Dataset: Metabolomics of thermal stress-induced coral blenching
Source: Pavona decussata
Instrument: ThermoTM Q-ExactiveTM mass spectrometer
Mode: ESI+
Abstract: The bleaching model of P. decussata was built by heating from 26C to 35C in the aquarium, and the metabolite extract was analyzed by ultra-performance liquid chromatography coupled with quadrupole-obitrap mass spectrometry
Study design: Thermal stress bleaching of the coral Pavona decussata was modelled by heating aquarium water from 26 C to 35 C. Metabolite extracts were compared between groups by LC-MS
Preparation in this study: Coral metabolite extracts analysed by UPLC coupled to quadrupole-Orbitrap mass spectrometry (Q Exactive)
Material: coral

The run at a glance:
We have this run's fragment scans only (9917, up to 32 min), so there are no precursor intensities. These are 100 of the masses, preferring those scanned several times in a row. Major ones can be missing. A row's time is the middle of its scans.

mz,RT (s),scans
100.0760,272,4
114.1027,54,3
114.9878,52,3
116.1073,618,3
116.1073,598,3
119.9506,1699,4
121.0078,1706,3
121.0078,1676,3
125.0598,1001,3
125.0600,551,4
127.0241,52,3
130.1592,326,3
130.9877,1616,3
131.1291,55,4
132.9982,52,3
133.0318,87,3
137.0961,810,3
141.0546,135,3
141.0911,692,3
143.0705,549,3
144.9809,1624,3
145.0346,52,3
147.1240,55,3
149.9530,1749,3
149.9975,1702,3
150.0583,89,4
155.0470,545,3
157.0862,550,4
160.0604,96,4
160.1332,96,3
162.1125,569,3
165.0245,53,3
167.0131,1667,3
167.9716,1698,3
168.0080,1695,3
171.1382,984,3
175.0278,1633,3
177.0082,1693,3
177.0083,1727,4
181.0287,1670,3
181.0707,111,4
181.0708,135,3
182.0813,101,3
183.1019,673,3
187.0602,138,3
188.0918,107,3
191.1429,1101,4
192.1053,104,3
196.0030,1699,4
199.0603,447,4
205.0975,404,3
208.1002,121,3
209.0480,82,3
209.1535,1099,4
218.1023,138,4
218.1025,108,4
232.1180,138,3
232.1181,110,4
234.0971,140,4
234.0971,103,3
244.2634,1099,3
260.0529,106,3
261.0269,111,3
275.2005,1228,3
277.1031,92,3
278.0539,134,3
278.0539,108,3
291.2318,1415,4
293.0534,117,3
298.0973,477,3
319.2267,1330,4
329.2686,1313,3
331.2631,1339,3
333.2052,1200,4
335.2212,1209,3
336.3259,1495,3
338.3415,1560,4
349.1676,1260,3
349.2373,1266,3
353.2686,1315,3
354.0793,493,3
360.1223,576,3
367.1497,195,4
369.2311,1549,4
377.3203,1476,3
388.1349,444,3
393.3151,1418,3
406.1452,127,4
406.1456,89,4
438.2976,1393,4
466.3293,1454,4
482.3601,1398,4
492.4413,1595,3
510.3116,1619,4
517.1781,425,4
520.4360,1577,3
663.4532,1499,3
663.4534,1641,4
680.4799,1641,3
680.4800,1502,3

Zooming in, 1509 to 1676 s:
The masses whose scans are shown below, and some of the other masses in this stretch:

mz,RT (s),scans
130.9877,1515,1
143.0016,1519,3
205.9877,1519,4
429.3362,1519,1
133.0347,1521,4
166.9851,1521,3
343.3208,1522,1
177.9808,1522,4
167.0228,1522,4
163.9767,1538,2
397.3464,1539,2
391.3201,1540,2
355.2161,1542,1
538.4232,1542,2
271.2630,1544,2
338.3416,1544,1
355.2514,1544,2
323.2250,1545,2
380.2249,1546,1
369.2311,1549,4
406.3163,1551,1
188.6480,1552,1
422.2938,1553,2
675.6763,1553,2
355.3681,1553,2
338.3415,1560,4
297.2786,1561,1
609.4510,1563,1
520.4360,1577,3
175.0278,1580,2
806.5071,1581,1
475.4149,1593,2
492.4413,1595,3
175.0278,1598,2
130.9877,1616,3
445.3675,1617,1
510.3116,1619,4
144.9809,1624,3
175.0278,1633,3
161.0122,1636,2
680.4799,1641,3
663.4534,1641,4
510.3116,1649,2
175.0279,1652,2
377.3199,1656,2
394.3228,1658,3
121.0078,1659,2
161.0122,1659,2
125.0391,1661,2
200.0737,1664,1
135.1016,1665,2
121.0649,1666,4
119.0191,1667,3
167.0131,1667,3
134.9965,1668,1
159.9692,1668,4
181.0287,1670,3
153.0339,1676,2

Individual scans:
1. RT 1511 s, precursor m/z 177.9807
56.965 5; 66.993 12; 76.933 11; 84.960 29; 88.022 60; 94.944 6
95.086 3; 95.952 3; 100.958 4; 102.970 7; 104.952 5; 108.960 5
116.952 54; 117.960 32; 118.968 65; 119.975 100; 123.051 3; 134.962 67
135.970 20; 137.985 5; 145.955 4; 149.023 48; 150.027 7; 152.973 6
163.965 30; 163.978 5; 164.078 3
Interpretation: Reads as inorganic or metal-containing ion.

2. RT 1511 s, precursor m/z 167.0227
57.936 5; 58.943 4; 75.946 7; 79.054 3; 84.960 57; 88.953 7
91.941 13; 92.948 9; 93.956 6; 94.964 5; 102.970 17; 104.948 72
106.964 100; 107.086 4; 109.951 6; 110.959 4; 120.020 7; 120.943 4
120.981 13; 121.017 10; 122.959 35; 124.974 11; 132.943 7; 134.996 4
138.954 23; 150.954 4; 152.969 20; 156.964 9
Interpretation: Reads as inorganic or metal-containing ion.

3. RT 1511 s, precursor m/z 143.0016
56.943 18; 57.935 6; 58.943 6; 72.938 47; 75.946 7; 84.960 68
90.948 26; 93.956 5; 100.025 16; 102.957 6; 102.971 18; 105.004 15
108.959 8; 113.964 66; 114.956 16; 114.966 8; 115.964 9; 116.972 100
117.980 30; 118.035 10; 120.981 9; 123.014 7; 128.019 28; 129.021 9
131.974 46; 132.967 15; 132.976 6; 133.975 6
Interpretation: Reads as inorganic or metal-containing ion.

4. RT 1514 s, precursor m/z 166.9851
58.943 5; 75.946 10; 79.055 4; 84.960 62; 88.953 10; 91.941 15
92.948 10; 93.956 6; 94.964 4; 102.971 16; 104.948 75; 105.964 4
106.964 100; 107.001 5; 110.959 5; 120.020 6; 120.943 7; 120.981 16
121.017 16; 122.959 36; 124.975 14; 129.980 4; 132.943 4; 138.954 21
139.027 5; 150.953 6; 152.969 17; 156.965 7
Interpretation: Reads as inorganic or metal-containing ion.

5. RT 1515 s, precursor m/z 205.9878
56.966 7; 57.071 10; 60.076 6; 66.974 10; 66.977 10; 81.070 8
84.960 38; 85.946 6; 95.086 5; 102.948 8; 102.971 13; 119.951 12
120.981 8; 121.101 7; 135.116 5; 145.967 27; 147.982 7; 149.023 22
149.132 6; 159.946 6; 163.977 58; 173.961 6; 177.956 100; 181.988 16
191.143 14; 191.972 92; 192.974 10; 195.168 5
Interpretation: Reads as inorganic or metal-containing ion.

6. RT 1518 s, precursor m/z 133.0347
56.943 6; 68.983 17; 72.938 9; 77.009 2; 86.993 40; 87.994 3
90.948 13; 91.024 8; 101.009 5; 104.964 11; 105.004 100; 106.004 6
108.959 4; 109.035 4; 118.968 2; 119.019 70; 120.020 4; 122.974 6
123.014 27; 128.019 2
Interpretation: Probably not a sample metabolite as such: magnesium adduct ion, MgC3H9O4+.

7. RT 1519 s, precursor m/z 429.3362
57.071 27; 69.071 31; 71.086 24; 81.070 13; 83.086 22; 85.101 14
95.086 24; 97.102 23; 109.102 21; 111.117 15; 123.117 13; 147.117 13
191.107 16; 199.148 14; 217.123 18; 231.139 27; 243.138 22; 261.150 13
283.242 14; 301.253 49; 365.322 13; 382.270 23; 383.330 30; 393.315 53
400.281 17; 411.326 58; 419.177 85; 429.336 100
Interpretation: Ion formula C28H45O3+; adduct and structure open.
Peak assignments:
- m/z 429.336 C28H45O3+ precursor
- m/z 411.326 C28H43O2+
- m/z 393.315 C28H41O+
- m/z 365.322 C27H41+
- m/z 301.253 C21H33O+
- m/z 283.242 C21H31+
- m/z 243.138 C16H19O2+
- m/z 231.139 C15H19O2+
- m/z 217.123 C14H17O2+
- m/z 199.148 C15H19+
- m/z 191.107 C12H15O2+
- m/z 147.117 C11H15+
- m/z 123.117 C9H15+
- m/z 111.117 C8H15+
- m/z 109.102 C8H13+
- m/z 97.102 C7H13+
- m/z 95.086 C7H11+
- m/z 85.101 C6H13+
- m/z 83.086 C6H11+
- m/z 81.070 C6H9+
- m/z 71.086 C5H11+
- m/z 69.071 C5H9+
- m/z 57.071 C4H9+

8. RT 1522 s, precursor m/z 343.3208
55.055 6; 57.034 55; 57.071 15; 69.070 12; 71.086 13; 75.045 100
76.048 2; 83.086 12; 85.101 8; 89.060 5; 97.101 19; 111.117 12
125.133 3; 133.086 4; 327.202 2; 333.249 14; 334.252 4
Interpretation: Tentatively the lipid MG O-18:1 (C21H42O3, [M+H]+).
Peak assignments:
- m/z 111.117 C8H15+
- m/z 97.101 C7H13+
- m/z 85.101 C6H13+
- m/z 83.086 C6H11+
- m/z 75.045 C3H7O2+
- m/z 71.086 C5H11+
- m/z 69.070 C5H9+
- m/z 57.071 C4H9+
- m/z 57.034 C3H5O+
- m/z 55.055 C4H7+

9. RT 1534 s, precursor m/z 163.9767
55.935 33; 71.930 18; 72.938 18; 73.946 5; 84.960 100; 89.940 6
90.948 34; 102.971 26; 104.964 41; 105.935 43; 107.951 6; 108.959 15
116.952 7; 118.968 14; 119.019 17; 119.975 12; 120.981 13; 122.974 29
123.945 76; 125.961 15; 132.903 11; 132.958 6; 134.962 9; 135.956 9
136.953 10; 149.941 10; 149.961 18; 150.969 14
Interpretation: Reads as inorganic or metal-containing ion.

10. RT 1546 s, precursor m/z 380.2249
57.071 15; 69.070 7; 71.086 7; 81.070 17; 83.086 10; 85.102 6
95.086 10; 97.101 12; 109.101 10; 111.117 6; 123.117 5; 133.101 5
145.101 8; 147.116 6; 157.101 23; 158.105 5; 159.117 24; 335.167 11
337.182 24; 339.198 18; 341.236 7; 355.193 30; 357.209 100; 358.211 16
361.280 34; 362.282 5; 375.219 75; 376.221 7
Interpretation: Neutral losses: C2H7N to 335.167. Fragments with one fitting formula: 159.117 C12H15+, 157.101 C12H13+, 145.101 C11H13+, 111.117 C8H15+, 109.101 C8H13+, 97.101 C7H13+, 95.086 C7H11+, 85.102 C6H13+, 83.086 C6H11+, 81.070 C6H9+, 71.086 C5H11+, 69.070 C5H9+. Formula: undetermined. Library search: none.

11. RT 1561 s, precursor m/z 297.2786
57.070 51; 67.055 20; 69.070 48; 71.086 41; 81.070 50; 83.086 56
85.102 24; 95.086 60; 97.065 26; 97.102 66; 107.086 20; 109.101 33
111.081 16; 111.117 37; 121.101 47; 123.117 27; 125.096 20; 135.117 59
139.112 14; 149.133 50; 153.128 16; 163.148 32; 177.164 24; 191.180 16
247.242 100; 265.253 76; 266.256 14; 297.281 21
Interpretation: C19H37O2+; most likely C19H36O2 as [M+H]+. No structure assigned.
Peak assignments:
- m/z 297.281 C19H37O2+ precursor
- m/z 265.253 C18H33O+
- m/z 247.242 C18H31+
- m/z 163.148 C12H19+
- m/z 153.128 C10H17O+
- m/z 149.133 C11H17+
- m/z 139.112 C9H15O+
- m/z 135.117 C10H15+
- m/z 125.096 C8H13O+
- m/z 123.117 C9H15+
- m/z 121.101 C9H13+
- m/z 111.117 C8H15+
- m/z 111.081 C7H11O+
- m/z 109.101 C8H13+
- m/z 107.086 C8H11+
- m/z 97.102 C7H13+
- m/z 97.065 C6H9O+
- m/z 95.086 C7H11+
- m/z 85.102 C6H13+
- m/z 83.086 C6H11+
- m/z 81.070 C6H9+
- m/z 71.086 C5H11+
- m/z 69.070 C5H9+
- m/z 67.055 C5H7+
- m/z 57.070 C4H9+

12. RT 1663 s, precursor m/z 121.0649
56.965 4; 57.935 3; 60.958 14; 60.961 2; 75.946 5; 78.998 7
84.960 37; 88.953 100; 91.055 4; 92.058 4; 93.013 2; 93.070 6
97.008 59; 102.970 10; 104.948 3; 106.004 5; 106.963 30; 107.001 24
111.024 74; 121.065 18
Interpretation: Best ion formula, uncertain: C8H9O+. This spectrum alone may not be enough to confirm it. Much of the strong signal is not assigned to this ion.

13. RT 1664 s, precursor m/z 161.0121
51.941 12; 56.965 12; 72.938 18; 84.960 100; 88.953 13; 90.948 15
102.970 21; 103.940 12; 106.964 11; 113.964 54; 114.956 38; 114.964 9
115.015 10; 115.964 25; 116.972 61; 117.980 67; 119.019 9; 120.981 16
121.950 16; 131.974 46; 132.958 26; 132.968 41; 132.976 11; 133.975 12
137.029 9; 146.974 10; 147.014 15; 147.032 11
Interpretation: Reads as inorganic or metal-containing ion.

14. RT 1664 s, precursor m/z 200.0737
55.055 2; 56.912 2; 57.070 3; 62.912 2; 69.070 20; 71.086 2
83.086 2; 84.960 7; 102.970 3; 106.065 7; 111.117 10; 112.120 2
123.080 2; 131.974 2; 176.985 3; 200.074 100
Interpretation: Fragments with one fitting formula: 123.080 C8H11O+, 106.065 C7H8N+, 83.086 C6H11+, 71.086 C5H11+, 69.070 C5H9+, 57.070 C4H9+, 55.055 C4H7+. Formula: undetermined. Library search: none.

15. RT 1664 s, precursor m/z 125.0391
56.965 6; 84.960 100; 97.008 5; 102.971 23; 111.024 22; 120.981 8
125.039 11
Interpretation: Reads as inorganic or metal-containing ion. This scan alone may not settle the call.

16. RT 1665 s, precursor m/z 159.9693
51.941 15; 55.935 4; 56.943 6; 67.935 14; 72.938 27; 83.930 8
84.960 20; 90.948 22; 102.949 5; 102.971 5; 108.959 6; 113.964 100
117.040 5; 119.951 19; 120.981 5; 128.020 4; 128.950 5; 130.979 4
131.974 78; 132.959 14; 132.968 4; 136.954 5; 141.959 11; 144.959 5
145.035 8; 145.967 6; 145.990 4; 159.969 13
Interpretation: Reads as inorganic or metal-containing ion.

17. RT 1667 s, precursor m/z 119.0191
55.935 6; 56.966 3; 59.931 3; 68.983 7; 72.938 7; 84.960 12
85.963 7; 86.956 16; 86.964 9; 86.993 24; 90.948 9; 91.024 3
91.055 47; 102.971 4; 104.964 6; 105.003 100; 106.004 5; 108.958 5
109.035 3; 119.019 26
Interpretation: Probably not a sample metabolite as such: magnesium adduct ion, MgC2H7O4+.

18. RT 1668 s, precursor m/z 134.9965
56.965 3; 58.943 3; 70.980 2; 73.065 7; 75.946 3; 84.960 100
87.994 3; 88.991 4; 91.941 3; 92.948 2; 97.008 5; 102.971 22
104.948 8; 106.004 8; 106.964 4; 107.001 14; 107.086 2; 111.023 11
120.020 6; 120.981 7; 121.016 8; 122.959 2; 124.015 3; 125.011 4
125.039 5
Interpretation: Reads as metal adduct ion.

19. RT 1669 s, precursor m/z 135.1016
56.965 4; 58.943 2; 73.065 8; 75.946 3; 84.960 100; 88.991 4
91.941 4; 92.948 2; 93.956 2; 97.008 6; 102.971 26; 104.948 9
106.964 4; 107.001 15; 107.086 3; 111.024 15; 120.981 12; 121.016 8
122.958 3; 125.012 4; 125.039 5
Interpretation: C6H15O3+; most likely C6H14O3 as [M+H]+. No structure assigned. Much of the strong signal is not assigned to this ion.

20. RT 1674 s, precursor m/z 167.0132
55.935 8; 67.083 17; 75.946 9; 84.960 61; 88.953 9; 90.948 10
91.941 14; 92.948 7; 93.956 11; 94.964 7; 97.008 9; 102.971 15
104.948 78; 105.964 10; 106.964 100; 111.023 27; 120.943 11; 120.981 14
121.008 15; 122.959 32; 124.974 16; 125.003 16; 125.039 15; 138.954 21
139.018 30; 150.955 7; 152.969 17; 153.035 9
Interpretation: Reads as inorganic or metal-containing ion.

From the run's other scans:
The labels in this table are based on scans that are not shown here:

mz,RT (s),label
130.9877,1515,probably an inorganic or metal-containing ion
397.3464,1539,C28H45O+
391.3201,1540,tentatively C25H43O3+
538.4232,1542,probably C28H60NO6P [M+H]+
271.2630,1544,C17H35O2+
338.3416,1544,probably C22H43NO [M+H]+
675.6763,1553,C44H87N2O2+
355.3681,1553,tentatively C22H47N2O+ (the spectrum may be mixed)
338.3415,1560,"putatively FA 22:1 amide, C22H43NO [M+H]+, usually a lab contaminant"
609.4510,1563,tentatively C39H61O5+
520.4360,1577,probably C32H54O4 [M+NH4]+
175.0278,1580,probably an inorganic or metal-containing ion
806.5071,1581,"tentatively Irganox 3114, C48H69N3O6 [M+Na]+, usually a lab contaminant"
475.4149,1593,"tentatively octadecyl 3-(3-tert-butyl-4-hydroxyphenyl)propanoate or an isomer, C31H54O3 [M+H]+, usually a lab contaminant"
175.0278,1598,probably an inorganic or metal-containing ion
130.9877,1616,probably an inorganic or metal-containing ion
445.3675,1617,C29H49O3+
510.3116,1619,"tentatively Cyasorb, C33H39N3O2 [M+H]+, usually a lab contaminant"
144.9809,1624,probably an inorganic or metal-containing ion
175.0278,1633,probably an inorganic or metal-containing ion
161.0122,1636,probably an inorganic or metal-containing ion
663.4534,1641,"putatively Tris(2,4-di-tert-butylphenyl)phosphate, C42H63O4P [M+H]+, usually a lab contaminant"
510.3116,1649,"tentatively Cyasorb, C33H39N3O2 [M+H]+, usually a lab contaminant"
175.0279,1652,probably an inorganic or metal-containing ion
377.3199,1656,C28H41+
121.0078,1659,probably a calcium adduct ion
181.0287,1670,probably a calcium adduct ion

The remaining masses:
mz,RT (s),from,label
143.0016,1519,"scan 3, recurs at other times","probably an inorganic or metal-containing ion (perhaps background, or a peak's tail)"
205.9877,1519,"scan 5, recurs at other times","probably an inorganic or metal-containing ion (perhaps background, or a peak's tail)"
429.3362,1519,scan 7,C28H45O3+
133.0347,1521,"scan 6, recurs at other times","probably a magnesium adduct ion (perhaps background, or a peak's tail)"
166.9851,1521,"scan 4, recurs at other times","probably an inorganic or metal-containing ion (perhaps background, or a peak's tail)"
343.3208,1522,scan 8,"tentatively MG O-18:1, C21H42O3 [M+H]+"
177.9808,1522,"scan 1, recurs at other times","probably an inorganic or metal-containing ion (perhaps background, or a peak's tail)"
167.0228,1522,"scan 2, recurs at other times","probably an inorganic or metal-containing ion (perhaps background, or a peak's tail)"
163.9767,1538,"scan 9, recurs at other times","probably an inorganic or metal-containing ion (perhaps background, or a peak's tail)"
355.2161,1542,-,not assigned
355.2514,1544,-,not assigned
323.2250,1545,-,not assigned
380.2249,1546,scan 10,not assigned
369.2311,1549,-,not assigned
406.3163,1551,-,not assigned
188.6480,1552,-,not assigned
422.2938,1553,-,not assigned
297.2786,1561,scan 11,probably C19H36O2 [M+H]+
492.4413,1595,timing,"probably [M+NH4]+ of the molecule that gives 475.4149 (C31H54O3), usually a lab contaminant"
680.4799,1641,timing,"probably [M+NH4]+ of the molecule that gives 663.4534 (putatively Tris(2,4-di-tert-butylphenyl)phosphate), usually a lab contaminant"
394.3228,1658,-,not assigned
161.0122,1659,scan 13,probably an inorganic or metal-containing ion
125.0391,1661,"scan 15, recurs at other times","probably an inorganic or metal-containing ion (perhaps background, or a peak's tail)"
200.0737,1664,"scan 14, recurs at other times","not assigned (perhaps background, or a peak's tail)"
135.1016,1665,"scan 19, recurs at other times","probably C6H14O3 [M+H]+ (the spectrum may be mixed) (perhaps background, or a peak's tail)"
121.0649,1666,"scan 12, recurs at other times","tentatively C8H9O+ (the spectrum may be mixed) (perhaps background, or a peak's tail)"
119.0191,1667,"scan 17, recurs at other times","probably a magnesium adduct ion (perhaps background, or a peak's tail)"
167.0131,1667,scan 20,probably an inorganic or metal-containing ion
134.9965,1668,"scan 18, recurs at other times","probably a metal adduct ion (perhaps background, or a peak's tail)"
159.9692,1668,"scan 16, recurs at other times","probably an inorganic or metal-containing ion (perhaps background, or a peak's tail)"
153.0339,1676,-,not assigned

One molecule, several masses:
- At 1593 s, 2 masses probably come from one molecule, tentatively octadecyl 3-(3-tert-butyl-4-hydroxyphenyl)propanoate or an isomer (C31H54O3), usually a lab contaminant: 475.4149 [M+H]+ and 492.4413 [M+NH4]+.
- At 1641 s, 2 masses probably come from one molecule, putatively Tris(2,4-di-tert-butylphenyl)phosphate (C42H63O4P), usually a lab contaminant: 663.4534 [M+H]+ and 680.4799 [M+NH4]+.